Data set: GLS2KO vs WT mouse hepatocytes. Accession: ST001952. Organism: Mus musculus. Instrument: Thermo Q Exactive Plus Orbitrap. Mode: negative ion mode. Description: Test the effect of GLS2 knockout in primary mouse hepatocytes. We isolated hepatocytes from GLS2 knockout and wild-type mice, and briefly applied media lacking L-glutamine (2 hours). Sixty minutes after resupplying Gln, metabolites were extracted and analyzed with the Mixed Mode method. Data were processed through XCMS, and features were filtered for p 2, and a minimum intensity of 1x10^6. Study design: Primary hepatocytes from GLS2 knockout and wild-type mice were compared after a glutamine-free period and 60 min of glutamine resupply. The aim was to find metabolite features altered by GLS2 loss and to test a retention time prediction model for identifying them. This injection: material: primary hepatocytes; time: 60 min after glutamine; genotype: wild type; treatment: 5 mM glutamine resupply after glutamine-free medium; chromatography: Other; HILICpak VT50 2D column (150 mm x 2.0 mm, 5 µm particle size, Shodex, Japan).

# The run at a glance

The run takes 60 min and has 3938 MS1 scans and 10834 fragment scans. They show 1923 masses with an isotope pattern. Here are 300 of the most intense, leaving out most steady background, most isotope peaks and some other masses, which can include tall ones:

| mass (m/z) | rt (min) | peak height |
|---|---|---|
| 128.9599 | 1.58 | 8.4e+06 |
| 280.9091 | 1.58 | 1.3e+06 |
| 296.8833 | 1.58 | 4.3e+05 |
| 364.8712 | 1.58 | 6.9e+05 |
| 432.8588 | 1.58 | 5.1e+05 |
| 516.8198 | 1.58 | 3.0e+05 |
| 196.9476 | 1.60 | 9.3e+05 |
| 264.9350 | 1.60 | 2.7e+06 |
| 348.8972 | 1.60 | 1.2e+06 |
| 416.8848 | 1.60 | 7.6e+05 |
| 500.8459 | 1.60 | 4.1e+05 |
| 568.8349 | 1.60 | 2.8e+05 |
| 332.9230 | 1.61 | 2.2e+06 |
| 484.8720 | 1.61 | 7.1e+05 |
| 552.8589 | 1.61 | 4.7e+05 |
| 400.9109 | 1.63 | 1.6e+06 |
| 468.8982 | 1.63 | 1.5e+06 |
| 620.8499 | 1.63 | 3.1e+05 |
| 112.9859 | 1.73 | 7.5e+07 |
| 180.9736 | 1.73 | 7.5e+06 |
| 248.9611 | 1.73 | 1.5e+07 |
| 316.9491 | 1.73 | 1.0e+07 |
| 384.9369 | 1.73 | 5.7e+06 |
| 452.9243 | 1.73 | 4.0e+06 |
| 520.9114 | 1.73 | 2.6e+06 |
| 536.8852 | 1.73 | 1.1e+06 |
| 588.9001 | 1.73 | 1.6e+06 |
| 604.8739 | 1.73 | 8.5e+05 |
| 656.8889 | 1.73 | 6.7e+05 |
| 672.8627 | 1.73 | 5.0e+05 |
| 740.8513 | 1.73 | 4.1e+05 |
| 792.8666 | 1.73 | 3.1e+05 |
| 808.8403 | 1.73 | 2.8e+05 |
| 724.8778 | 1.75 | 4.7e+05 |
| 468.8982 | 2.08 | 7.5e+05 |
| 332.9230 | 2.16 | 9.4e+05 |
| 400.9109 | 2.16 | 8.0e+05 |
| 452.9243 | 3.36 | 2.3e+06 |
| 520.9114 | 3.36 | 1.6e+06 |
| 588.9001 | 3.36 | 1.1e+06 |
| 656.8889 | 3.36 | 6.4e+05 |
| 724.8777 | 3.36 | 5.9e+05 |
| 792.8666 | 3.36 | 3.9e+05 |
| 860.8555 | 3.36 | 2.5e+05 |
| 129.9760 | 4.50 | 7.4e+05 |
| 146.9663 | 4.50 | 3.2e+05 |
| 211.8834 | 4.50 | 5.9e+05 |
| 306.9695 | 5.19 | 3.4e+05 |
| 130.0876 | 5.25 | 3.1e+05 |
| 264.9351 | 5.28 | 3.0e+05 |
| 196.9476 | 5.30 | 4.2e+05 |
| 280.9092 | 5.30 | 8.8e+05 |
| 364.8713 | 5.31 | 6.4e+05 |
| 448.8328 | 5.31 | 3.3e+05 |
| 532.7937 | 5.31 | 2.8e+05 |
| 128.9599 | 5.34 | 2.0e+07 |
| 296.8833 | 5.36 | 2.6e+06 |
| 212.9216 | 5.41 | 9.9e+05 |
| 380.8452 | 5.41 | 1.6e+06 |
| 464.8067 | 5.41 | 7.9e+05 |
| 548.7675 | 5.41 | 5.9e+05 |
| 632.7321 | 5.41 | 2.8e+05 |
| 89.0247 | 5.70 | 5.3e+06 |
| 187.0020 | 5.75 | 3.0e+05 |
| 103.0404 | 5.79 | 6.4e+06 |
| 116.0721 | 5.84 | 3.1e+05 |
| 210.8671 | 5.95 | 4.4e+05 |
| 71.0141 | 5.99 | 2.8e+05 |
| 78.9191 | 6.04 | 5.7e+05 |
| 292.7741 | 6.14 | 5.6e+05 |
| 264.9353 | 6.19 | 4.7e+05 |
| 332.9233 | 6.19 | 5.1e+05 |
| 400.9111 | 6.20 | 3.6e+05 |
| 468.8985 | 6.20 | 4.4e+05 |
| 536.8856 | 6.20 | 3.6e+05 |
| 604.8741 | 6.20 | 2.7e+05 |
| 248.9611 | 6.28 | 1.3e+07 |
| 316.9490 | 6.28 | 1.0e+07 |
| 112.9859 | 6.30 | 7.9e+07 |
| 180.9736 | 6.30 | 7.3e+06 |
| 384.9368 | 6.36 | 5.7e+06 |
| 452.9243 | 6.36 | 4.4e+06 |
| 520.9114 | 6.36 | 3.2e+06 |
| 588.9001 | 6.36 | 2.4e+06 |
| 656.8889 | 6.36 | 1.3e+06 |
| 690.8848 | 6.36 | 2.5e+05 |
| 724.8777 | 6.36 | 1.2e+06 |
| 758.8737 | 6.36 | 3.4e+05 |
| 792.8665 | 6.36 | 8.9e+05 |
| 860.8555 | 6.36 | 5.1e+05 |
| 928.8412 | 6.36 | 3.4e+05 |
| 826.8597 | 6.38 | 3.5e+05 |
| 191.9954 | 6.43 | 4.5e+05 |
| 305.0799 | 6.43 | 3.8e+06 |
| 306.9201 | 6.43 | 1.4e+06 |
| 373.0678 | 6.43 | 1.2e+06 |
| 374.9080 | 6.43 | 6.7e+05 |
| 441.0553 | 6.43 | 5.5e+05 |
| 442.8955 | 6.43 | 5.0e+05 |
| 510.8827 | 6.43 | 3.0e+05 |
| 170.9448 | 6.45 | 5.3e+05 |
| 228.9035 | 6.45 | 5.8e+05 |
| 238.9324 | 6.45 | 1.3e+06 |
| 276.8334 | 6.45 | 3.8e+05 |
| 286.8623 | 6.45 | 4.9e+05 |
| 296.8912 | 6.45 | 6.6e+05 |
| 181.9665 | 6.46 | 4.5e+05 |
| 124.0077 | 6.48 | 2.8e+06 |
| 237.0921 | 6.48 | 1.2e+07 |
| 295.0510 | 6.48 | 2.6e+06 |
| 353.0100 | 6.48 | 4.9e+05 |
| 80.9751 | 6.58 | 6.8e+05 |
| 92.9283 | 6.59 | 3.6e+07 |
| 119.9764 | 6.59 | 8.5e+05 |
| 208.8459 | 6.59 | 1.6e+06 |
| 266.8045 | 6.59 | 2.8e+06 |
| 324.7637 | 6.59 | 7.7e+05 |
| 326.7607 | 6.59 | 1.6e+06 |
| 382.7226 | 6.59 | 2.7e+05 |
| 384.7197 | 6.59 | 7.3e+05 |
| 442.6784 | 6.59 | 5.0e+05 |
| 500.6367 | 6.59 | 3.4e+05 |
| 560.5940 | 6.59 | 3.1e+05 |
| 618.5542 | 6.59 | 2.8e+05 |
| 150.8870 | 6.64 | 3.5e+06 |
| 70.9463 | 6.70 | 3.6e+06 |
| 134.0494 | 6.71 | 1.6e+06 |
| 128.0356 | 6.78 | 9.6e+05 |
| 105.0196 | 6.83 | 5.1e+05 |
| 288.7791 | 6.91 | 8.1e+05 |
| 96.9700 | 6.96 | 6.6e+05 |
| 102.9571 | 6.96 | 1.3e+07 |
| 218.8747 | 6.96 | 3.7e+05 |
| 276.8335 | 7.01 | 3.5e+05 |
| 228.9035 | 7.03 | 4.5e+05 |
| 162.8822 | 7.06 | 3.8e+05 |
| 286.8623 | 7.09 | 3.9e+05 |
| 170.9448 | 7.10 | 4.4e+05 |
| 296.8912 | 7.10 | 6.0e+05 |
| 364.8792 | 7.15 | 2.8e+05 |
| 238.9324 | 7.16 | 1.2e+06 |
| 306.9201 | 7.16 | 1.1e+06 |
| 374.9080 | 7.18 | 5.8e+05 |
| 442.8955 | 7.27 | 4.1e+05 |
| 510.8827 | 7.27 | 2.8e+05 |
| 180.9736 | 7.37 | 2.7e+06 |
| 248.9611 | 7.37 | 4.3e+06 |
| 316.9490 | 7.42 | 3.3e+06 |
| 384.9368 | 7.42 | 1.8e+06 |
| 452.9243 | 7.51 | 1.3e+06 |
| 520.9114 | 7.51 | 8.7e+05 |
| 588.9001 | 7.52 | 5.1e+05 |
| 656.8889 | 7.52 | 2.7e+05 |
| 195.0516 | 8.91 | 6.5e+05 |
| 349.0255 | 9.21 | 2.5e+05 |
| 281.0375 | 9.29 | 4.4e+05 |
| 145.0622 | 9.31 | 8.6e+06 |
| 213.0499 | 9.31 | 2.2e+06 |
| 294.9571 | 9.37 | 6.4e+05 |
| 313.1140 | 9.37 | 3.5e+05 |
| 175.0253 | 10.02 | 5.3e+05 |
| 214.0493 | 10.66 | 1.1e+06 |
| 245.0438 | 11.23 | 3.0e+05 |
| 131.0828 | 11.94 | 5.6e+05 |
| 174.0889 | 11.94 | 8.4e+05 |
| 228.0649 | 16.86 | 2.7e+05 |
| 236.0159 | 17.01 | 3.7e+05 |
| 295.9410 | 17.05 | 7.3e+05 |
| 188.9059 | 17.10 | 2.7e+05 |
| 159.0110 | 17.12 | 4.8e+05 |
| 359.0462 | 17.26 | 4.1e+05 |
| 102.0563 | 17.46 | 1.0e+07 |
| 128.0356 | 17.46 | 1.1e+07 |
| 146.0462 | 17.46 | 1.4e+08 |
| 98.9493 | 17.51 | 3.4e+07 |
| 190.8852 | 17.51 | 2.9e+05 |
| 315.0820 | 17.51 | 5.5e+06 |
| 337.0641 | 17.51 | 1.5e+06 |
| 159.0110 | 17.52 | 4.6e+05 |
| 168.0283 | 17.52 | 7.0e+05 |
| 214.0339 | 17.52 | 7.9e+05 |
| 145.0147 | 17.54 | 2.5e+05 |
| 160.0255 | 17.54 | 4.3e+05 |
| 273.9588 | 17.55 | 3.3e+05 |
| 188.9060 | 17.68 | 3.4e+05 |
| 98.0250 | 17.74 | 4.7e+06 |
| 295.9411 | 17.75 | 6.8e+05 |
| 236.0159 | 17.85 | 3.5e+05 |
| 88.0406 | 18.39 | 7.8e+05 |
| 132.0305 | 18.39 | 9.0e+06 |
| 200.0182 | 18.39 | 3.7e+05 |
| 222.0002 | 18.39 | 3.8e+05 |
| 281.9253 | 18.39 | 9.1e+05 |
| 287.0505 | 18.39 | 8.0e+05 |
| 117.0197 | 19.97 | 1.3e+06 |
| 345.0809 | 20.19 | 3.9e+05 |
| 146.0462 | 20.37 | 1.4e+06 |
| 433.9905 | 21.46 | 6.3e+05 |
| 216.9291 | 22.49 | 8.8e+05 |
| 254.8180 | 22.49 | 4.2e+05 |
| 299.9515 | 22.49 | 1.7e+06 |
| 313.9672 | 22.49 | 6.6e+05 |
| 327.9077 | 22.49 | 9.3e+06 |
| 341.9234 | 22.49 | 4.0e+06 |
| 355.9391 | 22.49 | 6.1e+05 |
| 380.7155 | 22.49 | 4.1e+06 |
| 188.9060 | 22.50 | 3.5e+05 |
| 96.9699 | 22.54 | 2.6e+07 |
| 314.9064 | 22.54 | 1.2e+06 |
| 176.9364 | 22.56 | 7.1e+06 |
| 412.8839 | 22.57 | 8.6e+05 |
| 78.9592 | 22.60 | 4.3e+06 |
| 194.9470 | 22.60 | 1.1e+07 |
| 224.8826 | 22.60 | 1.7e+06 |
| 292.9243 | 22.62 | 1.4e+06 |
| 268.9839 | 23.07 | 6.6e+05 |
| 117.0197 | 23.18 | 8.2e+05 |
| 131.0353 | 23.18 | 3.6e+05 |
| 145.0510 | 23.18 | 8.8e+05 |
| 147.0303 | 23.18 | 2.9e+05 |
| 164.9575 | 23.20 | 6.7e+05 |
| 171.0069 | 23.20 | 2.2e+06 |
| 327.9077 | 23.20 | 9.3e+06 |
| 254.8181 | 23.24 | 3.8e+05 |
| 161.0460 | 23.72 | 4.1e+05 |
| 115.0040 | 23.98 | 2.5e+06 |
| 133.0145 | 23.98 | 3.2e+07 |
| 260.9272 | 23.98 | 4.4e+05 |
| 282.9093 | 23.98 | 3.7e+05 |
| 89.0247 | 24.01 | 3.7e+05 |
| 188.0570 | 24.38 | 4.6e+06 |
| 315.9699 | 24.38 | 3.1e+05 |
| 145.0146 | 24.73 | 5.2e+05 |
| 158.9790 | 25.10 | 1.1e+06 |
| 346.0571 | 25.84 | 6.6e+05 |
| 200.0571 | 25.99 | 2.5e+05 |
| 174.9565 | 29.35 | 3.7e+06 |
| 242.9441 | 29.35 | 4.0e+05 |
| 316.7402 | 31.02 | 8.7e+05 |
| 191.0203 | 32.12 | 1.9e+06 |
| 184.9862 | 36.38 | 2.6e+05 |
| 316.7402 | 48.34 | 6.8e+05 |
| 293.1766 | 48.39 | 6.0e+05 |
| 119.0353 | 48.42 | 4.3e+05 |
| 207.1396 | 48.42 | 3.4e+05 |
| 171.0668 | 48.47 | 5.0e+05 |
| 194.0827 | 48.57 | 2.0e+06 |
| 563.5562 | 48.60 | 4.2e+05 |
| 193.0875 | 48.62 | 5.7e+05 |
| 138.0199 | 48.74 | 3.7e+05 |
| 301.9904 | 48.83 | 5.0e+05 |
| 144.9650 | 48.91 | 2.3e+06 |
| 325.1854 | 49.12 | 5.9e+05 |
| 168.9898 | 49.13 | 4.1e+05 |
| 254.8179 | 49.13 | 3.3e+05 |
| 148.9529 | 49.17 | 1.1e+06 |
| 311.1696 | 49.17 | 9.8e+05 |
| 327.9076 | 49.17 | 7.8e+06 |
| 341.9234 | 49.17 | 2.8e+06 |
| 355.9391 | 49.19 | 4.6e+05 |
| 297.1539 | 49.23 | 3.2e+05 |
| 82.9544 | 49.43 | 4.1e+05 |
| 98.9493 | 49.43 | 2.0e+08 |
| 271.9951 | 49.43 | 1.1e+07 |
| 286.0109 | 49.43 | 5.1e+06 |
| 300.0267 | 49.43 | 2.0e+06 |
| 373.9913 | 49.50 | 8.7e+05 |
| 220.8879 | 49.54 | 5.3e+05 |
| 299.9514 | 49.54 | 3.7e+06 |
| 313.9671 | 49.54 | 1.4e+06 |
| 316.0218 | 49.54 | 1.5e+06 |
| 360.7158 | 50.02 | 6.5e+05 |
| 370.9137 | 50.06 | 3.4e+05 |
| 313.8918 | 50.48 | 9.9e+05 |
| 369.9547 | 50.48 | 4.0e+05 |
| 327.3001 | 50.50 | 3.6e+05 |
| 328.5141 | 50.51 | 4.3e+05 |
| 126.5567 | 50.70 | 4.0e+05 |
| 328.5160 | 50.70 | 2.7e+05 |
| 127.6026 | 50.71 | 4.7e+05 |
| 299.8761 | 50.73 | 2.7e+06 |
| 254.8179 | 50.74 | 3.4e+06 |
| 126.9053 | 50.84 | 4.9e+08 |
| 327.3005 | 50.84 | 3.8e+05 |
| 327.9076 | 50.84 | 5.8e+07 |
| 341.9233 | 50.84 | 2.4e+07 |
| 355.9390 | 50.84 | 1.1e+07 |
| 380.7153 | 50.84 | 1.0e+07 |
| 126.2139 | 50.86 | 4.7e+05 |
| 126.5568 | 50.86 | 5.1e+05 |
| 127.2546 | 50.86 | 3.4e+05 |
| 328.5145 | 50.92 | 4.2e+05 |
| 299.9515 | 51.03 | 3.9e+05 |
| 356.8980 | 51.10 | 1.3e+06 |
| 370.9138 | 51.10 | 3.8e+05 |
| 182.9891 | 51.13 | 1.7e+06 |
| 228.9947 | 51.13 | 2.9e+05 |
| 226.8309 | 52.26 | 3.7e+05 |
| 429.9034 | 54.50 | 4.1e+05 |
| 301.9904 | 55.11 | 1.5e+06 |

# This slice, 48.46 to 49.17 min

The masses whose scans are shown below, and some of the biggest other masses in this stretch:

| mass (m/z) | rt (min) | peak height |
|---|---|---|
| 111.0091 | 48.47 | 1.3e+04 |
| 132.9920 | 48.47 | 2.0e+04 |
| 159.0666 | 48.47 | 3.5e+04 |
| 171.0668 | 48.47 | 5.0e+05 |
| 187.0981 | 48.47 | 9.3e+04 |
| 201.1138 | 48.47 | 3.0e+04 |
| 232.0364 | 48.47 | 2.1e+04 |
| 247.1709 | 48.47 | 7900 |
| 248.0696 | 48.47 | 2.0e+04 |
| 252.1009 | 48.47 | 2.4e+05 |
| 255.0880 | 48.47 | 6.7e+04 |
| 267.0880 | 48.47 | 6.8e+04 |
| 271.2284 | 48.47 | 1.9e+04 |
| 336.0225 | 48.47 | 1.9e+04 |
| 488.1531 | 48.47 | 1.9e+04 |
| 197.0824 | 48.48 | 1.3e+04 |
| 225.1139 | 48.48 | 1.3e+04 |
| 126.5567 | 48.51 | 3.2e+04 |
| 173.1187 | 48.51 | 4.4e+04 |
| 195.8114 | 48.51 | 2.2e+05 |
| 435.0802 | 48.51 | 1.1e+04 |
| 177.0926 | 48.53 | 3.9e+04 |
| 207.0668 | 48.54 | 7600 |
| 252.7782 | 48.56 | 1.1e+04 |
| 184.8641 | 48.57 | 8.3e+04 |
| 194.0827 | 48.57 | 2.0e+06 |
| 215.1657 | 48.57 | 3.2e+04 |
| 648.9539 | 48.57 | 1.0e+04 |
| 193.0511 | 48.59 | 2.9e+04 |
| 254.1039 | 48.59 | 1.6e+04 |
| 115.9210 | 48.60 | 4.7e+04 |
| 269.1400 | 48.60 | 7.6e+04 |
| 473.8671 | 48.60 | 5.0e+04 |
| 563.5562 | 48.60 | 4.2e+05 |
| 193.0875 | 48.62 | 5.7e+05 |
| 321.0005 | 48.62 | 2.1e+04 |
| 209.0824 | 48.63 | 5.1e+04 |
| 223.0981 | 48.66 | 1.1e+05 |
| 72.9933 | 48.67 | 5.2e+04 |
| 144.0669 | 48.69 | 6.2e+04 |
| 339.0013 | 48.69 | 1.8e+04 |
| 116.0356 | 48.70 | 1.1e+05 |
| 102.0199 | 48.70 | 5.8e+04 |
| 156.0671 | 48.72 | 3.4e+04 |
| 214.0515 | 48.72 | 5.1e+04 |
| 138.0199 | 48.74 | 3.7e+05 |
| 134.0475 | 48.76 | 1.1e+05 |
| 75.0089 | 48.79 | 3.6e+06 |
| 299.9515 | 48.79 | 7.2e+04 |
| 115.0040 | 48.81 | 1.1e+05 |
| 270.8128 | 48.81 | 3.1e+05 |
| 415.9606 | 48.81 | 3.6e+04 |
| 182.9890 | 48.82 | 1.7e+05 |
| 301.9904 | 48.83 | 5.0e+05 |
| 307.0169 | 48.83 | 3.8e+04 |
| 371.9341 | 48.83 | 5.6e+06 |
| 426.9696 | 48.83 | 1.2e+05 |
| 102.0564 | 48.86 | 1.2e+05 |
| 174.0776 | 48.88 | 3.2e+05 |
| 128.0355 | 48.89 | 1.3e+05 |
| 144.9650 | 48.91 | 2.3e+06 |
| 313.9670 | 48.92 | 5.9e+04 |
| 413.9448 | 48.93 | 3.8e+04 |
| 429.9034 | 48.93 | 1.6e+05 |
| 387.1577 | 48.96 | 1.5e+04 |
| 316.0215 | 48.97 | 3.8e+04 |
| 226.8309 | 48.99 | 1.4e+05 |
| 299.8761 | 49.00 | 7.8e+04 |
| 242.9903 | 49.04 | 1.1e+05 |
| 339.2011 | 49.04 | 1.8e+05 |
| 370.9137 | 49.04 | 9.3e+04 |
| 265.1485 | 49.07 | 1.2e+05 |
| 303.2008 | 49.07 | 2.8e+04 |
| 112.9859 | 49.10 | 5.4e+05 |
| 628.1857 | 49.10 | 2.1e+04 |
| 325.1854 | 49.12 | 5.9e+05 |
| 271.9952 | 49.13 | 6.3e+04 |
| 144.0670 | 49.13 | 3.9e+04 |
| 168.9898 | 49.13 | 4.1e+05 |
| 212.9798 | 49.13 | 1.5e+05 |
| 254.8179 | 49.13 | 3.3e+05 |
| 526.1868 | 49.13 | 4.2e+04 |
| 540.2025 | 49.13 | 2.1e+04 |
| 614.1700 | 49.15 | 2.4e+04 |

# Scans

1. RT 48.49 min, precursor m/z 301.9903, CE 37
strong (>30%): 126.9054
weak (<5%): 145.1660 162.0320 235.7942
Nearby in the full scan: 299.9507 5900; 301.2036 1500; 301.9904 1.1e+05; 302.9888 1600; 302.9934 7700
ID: Likely inorganic or metal-containing ion. Estimated probability 0.65.

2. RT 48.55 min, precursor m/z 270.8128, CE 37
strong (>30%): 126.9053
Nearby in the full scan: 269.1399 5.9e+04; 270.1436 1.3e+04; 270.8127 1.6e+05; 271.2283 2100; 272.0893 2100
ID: Likely inorganic or metal-containing ion. Estimated probability 0.65.

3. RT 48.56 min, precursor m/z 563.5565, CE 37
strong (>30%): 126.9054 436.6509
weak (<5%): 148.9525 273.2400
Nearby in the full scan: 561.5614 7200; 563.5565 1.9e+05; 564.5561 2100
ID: Likely inorganic or metal-containing ion. Estimated probability 0.65.

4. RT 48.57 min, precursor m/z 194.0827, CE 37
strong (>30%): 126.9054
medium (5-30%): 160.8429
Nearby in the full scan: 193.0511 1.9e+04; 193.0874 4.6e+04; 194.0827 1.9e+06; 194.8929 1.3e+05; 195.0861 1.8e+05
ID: Ion formula probably C10H12NO3-. Much of the strong signal is not assigned to this ion.

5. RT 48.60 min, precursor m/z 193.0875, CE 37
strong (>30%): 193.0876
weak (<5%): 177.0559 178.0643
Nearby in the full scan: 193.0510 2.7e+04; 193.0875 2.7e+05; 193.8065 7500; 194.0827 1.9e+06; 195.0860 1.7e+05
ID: Ion C11H13O3-, likely [M-H]- of C11H14O3; structure open. Estimated probability 0.90.
Assigned peaks:
  177.0559: C10H9O3- loss of CH4
  178.0643: C10H10O3-•
  193.0876: precursor

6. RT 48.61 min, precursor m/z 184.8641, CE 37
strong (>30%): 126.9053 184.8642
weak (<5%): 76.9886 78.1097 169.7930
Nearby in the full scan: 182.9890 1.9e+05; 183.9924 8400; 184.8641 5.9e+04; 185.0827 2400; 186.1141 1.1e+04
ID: Likely inorganic or metal-containing ion. Estimated probability 0.65.

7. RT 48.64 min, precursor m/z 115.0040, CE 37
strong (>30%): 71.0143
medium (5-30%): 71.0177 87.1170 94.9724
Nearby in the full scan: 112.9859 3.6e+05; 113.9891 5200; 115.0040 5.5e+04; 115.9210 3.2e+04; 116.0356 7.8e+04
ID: The ion is C4H3O4-. Estimated probability 1.00.
Assigned peaks:
  71.0143: C3H3O2- loss of CO2

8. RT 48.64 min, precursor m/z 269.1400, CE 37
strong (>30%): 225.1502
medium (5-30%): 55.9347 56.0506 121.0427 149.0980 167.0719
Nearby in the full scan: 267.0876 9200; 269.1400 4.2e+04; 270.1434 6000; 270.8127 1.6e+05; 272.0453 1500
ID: Ion formula probably C14H21O5-. Estimated probability 0.73.
Candidates for C14H22O5 [M-H]-, with the chance of each:
  0.12 Peniciisocoumarin A, CC(O)CCCC1CC2CC(O)CC(O)=C2C(=O)O1
  0.88 other
Assigned peaks:
  149.0980: C10H13O-
  167.0719: C9H11O3-
  225.1502: C13H21O3- loss of CO2

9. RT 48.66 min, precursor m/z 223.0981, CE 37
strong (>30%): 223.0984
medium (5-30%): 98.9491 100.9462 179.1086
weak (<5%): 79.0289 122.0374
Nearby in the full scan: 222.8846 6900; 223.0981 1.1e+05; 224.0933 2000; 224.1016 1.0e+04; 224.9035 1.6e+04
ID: Ion C12H15O4-, likely [M-H]- of C12H16O4; structure open.

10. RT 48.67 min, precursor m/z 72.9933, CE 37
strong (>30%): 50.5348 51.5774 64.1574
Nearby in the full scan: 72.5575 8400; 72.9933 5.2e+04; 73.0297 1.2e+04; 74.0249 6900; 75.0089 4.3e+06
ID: The ion is C2HO3-. May be an in-source fragment.

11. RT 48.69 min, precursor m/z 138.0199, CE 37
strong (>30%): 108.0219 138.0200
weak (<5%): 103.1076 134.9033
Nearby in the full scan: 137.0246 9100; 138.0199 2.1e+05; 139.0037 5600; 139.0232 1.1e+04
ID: Ion C6H4NO3-, likely [M-H]- of C6H5NO3; structure open.

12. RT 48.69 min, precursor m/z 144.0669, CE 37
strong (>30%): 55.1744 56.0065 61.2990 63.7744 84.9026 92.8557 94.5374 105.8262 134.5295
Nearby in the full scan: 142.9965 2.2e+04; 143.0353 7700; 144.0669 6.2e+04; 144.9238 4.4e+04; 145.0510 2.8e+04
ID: The ion is C6H10NO3-. This scan alone may not settle the call. Much of the strong signal is not assigned to this ion.

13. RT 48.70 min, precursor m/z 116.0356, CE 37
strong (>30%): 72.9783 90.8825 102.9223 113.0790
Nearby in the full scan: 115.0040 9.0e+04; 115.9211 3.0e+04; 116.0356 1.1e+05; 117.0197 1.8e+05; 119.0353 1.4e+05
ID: The ion is C4H6NO3-. Much of the strong signal is not assigned to this ion.

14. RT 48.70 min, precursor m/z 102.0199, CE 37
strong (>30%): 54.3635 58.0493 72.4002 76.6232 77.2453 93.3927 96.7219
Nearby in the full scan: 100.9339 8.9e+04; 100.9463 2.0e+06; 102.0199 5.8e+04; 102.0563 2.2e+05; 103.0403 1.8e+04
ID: Ion formula probably C3H4NO3-. This scan alone may not settle the call. Much of the strong signal is not assigned to this ion. The spectrum may be mixed.

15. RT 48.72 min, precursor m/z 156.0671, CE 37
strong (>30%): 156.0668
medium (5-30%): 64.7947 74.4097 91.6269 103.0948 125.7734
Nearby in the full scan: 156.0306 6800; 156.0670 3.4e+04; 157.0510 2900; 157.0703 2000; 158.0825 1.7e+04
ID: The ion is C7H10NO3-. This ion alone may not settle the call.

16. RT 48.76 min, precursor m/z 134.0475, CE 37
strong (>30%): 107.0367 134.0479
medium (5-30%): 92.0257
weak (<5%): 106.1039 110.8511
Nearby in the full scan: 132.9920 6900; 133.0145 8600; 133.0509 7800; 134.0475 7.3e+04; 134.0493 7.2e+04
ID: Likely Adenine, Nc1nc[nH]c2ncnc1-2 (C5H5N5, [M-H]-). Estimated probability 0.76.
Candidates for C5H5N5 [M-H]-, with the chance of each:
  0.76 Adenine, Nc1nc[nH]c2ncnc1-2
  0.05 1H-Pyrazolo[3,4-d]pyrimidin-4-amine, Nc1ncnc2[nH]ncc12
  0.19 other
Assigned peaks:
  92.0257: C4H2N3- loss of CH2N2
  107.0367: C4H3N4- loss of HCN
  134.0479: precursor

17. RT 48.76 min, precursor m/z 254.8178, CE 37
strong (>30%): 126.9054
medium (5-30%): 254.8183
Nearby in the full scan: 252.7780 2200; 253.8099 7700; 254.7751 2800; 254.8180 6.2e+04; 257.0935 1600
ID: Likely inorganic or metal-containing ion. Estimated probability 0.65.

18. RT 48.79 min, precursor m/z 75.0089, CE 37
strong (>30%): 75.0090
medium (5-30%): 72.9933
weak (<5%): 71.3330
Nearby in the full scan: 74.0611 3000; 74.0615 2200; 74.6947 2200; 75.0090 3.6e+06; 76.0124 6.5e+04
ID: Ion formula probably C2H3O3-. May be an in-source fragment.

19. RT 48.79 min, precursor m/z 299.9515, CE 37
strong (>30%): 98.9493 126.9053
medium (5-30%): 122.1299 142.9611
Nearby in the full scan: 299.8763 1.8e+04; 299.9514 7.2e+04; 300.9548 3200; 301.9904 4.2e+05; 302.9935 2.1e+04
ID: Likely inorganic or metal-containing ion. Estimated probability 0.65.

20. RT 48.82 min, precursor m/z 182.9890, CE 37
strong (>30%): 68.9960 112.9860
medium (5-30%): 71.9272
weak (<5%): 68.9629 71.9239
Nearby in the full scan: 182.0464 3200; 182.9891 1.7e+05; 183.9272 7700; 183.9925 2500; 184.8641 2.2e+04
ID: The ion is C3HF6O2-. Estimated probability 0.95.
Assigned peaks:
  68.9960: CF3-
  112.9860: C2F3O2- loss of CHF3

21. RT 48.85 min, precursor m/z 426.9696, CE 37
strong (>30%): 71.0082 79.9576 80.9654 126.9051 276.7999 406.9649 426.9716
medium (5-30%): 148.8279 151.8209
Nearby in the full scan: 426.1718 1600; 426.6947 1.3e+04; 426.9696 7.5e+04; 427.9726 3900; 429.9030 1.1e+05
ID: Likely inorganic or metal-containing ion. Estimated probability 0.80.

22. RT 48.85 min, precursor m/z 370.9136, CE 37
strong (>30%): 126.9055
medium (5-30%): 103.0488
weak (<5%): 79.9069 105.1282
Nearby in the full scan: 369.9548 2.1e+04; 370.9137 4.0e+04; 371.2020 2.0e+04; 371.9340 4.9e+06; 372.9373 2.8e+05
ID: Likely inorganic or metal-containing ion. Estimated probability 0.65.

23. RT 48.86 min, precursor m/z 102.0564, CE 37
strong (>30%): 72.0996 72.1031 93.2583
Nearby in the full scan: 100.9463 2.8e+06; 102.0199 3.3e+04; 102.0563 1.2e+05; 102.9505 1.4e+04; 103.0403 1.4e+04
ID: Ion formula probably C4H8NO2-. Much of the strong signal is not assigned to this ion.

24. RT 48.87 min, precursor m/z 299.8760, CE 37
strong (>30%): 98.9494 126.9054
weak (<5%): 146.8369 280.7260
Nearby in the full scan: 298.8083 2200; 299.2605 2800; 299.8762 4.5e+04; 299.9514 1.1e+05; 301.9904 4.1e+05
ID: Likely inorganic or metal-containing ion. Estimated probability 0.65. The spectrum may be mixed.

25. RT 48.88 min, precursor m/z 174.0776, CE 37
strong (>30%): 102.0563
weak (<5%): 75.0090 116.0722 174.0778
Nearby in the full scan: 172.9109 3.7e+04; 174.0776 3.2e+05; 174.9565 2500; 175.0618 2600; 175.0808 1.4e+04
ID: Ion C7H12NO4-, likely [M-H]- of C7H13NO4; structure open. Estimated probability 0.98. Class: Carboxylic acids and derivatives.
Assigned peaks:
  75.0090: C2H3O3- loss of C5H9NO
  102.0563: C4H8NO2- loss of C3H4O2
  116.0722: C5H10NO2- loss of C2H2O2
  174.0778: precursor

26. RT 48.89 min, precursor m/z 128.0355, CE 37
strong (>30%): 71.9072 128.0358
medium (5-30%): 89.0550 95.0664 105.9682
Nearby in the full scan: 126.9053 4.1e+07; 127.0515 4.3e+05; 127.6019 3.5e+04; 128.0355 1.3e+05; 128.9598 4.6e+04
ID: Ion formula probably C5H6NO3-.

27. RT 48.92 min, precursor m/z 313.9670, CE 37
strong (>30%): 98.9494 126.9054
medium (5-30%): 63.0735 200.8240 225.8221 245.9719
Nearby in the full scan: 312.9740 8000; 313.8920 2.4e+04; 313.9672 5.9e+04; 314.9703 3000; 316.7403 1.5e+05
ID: Likely inorganic or metal-containing ion. Estimated probability 0.65.

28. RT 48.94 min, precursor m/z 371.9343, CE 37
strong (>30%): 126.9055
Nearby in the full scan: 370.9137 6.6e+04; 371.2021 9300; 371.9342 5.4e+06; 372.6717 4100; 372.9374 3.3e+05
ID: Likely inorganic or metal-containing ion. Estimated probability 0.65.

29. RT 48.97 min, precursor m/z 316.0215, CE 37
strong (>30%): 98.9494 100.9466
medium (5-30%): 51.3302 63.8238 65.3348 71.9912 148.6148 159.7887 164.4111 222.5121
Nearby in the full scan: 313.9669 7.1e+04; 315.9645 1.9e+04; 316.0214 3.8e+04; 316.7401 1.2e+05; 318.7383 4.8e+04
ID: Likely inorganic or metal-containing ion. This scan alone may not settle the call. Estimated probability 0.78.

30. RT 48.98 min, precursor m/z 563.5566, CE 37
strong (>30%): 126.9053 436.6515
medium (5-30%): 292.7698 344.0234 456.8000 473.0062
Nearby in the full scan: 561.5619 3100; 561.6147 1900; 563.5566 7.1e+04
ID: Likely inorganic or metal-containing ion. Estimated probability 0.65.

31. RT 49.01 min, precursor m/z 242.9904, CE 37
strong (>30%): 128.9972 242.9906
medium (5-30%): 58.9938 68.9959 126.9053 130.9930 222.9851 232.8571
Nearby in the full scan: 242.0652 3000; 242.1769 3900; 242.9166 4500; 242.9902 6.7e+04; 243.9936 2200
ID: Ion formula probably C5H2F7O3-. Much of the strong signal is not assigned to this ion.

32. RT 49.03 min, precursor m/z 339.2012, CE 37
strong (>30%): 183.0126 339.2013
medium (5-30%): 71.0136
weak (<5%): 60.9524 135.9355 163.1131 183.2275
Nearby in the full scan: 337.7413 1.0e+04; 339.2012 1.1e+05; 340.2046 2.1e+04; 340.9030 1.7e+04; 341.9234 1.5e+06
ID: Ion formula probably C19H31O3S-. Estimated probability 0.57.
Candidates for C19H32O3S [M-H]-, with the chance of each:
  0.11 4-tridecan-3-ylbenzenesulfonic acid, CCCCCCCCCCC(CC)c1ccc(S(=O)(=O)O)cc1
  0.89 other
Assigned peaks:
  71.0136: C3H3O2-
  183.0126: C8H7O3S-
  339.2013: precursor

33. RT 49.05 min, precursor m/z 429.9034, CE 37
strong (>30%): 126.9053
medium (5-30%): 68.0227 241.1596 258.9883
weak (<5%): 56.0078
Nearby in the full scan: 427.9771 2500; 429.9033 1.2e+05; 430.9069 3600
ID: Likely inorganic or metal-containing ion. Estimated probability 0.65.

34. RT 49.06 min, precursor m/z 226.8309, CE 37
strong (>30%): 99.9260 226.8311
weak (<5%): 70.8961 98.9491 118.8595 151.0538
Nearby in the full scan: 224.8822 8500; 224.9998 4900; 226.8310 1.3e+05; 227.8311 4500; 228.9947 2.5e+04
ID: Likely inorganic or metal-containing ion. Estimated probability 0.65.

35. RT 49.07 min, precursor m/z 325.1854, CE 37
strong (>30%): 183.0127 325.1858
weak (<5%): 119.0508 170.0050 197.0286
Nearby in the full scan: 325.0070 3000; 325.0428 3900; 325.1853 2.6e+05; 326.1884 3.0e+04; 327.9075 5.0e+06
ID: Ion C18H29O3S-, likely [M-H]- of C18H30O3S; structure open. Estimated probability 0.98. Class: Benzene and substituted derivatives.
Candidates for C18H30O3S [M-H]-, with the chance of each:
  0.24 4-dodecan-6-ylbenzenesulfonic acid, CCCCCCC(CCCCC)c1ccc(S(=O)(=O)O)cc1
  0.13 4-dodecan-3-ylbenzenesulfonic acid, CCCCCCCCCC(CC)c1ccc(S(=O)(=O)O)cc1
  0.11 4-dodecan-5-ylbenzenesulfonic acid, CCCCCCCC(CCCC)c1ccc(S(=O)(=O)O)cc1
  0.05 Dodecylbenzenesulfonic acid, CCCCCCCCCCCCc1ccc(S(=O)(=O)O)cc1
  0.04 4-dodecan-4-ylbenzenesulfonic acid, CCCCCCCCC(CCC)c1ccc(S(=O)(=O)O)cc1
  0.43 other
Assigned peaks:
  183.0127: C8H7O3S-
  325.1858: precursor

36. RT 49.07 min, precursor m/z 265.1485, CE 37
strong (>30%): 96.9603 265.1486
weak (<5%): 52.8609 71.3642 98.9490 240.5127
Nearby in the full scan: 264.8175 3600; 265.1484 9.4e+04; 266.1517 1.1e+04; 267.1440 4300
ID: Likely Dodecyl sulfate, CCCCCCCCCCCCOS(=O)(=O)O or a close isomer (C12H26O4S, [M-H]-). Estimated probability 0.83. Class: Organic sulfuric acids and derivatives. This scan alone may not settle the call.
Assigned peaks:
  96.9603: HO4S-
  265.1486: precursor

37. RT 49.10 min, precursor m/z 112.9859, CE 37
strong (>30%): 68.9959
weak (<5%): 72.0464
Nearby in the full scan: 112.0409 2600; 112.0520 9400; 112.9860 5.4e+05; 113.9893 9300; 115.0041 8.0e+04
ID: Tentatively Trifluoroacetic acid, O=C(O)C(F)(F)F (C2HF3O2, [M-H]-). Estimated probability 0.65. Class: Carboxylic acids and derivatives.
Candidates for C2HF3O2 [M-H]-, with the chance of each:
  0.65 Trifluoroacetic acid, O=C(O)C(F)(F)F
  0.10 2,2-difluoro-2-hydroxyacetyl fluoride, O=C(F)C(O)(F)F
  0.04 3,3,4-trifluorodioxetane, FC1OOC1(F)F
  0.21 other
Assigned peaks:
  68.9959: CF3- loss of CO2

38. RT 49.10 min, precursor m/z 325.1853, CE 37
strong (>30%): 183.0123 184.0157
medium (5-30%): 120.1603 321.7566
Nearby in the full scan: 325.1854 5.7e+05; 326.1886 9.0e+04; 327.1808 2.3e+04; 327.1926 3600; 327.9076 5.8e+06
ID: Tentatively Dodecylbenzenesulfonic acid, CCCCCCCCCCCCc1ccc(S(=O)(=O)O)cc1 or a related isomer (C18H30O3S, [M-H]-). Estimated probability 0.54. Class: Benzene and substituted derivatives.
Assigned peaks:
  183.0123: C8H7O3S-

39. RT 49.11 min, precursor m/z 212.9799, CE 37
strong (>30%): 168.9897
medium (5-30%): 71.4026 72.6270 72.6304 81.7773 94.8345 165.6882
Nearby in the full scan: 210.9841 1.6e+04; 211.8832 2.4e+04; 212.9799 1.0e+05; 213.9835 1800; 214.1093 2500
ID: Likely PFBA, O=C(O)C(F)(F)C(F)(F)C(F)(F)F (C4HF7O2, [M-H]-). Estimated probability 0.84. Class: Alkyl halides. This scan alone may not settle the call.
Candidates for C4HF7O2 [M-H]-, with the chance of each:
  0.84 PFBA, O=C(O)C(F)(F)C(F)(F)C(F)(F)F
  0.04 2,3,3,3-tetrafluoro-2-(trifluoromethyl)propanoic acid, O=C(O)C(F)(C(F)(F)F)C(F)(F)F
  0.12 other
Assigned peaks:
  168.9897: C3F7- loss of CO2

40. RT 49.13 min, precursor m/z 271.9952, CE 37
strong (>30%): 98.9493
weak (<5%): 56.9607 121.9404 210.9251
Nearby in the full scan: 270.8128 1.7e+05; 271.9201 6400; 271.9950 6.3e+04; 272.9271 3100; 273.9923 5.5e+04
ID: Likely inorganic or metal-containing ion. Estimated probability 0.65.

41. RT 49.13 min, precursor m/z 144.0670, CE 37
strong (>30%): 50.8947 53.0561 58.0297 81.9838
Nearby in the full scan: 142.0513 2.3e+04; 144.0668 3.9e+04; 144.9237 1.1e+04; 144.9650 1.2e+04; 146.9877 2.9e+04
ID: Ion C6H10NO3-, likely [M-H]- of C6H11NO3; structure open. Much of the strong signal is not assigned to this ion.

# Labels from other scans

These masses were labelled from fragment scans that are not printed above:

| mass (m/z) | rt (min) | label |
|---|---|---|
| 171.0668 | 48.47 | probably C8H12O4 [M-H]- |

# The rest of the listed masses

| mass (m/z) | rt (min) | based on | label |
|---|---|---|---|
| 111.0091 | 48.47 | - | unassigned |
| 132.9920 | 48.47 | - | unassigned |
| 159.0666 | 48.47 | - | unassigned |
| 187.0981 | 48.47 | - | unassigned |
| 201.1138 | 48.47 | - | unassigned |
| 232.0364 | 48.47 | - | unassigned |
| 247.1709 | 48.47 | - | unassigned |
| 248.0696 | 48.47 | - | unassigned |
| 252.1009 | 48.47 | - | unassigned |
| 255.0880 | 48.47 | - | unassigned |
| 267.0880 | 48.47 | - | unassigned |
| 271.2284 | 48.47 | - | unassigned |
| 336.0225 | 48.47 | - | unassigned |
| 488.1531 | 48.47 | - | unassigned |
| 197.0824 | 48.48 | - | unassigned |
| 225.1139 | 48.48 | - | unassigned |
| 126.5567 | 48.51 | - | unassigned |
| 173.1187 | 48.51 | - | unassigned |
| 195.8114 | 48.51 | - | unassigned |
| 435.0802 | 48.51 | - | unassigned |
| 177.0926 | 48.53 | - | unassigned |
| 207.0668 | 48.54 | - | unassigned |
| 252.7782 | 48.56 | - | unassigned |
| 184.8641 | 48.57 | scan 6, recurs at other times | probably an inorganic or metal-containing ion (perhaps background, or a peak's tail) |
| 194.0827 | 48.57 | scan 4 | tentatively C10H12NO3- (the spectrum may be mixed) |
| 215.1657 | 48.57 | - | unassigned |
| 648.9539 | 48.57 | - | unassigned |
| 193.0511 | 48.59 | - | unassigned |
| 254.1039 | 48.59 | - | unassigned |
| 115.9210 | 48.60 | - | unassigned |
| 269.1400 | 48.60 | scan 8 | tentatively C14H21O5- |
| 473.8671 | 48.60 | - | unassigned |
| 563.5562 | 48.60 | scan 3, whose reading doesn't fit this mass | unassigned |
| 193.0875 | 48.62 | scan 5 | probably C11H14O3 [M-H]- |
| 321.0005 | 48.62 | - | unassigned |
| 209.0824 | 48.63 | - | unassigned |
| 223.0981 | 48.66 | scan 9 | probably C12H16O4 [M-H]- |
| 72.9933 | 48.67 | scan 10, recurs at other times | probably C2HO3- (perhaps background, or a peak's tail) |
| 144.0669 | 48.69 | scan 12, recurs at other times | probably C6H10NO3- (the spectrum may be mixed) (perhaps background, or a peak's tail) |
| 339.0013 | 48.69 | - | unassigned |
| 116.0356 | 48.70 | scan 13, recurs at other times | probably C4H6NO3- (the spectrum may be mixed) (perhaps background, or a peak's tail) |
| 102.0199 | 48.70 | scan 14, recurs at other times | tentatively C3H4NO3- (the spectrum may be mixed) (perhaps background, or a peak's tail) |
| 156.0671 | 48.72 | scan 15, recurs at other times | probably C7H10NO3- (perhaps background, or a peak's tail) |
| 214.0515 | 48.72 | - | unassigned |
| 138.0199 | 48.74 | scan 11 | probably C6H5NO3 [M-H]- |
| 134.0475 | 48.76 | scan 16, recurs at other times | likely Adenine, C5H5N5 [M-H]- (perhaps background, or a peak's tail) |
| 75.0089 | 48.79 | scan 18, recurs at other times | tentatively C2H3O3- (perhaps background, or a peak's tail) |
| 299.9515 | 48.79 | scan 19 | probably an inorganic or metal-containing ion |
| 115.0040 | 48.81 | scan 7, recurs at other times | C4H3O4- (perhaps background, or a peak's tail) |
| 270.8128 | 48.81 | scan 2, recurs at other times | probably an inorganic or metal-containing ion (perhaps background, or a peak's tail) |
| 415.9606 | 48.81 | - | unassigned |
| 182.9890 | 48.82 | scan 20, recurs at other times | C3HF6O2- (perhaps background, or a peak's tail) |
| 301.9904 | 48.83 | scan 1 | probably an inorganic or metal-containing ion |
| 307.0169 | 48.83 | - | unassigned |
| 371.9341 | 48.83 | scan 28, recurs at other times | probably an inorganic or metal-containing ion (perhaps background, or a peak's tail) |
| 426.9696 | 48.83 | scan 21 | probably an inorganic or metal-containing ion |
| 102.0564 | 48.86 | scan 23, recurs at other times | tentatively C4H8NO2- (the spectrum may be mixed) (perhaps background, or a peak's tail) |
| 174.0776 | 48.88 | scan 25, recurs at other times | probably C7H13NO4 [M-H]- (perhaps background, or a peak's tail) |
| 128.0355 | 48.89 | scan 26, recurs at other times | tentatively C5H6NO3- (perhaps background, or a peak's tail) |
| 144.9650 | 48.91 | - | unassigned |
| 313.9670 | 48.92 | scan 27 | probably an inorganic or metal-containing ion |
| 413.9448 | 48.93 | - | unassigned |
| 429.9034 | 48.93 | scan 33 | probably an inorganic or metal-containing ion |
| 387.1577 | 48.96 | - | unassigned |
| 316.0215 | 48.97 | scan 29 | probably an inorganic or metal-containing ion |
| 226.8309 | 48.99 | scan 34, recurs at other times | probably an inorganic or metal-containing ion (perhaps background, or a peak's tail) |
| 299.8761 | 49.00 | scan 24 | probably an inorganic or metal-containing ion |
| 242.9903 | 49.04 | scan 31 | tentatively C5H2F7O3- (the spectrum may be mixed) |
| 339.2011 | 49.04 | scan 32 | tentatively C19H31O3S- |
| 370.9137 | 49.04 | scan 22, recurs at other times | probably an inorganic or metal-containing ion (perhaps background, or a peak's tail) |
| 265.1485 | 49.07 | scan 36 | likely Dodecyl sulfate or an isomer, C12H26O4S [M-H]-, usually a lab contaminant |
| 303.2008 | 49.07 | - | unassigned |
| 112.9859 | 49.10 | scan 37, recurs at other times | tentatively Trifluoroacetic acid, C2HF3O2 [M-H]-, usually a lab contaminant (perhaps background, or a peak's tail) |
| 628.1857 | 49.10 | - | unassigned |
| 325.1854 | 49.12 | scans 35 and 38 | tentatively Dodecylbenzenesulfonic acid or an isomer, C18H30O3S [M-H]-, usually a lab contaminant |
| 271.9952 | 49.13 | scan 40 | probably an inorganic or metal-containing ion |
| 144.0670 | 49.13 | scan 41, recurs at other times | probably C6H11NO3 [M-H]- (the spectrum may be mixed) (perhaps background, or a peak's tail) |
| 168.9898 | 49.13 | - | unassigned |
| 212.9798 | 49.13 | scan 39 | likely PFBA, C4HF7O2 [M-H]-, usually a lab contaminant |
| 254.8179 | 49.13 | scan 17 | probably an inorganic or metal-containing ion |
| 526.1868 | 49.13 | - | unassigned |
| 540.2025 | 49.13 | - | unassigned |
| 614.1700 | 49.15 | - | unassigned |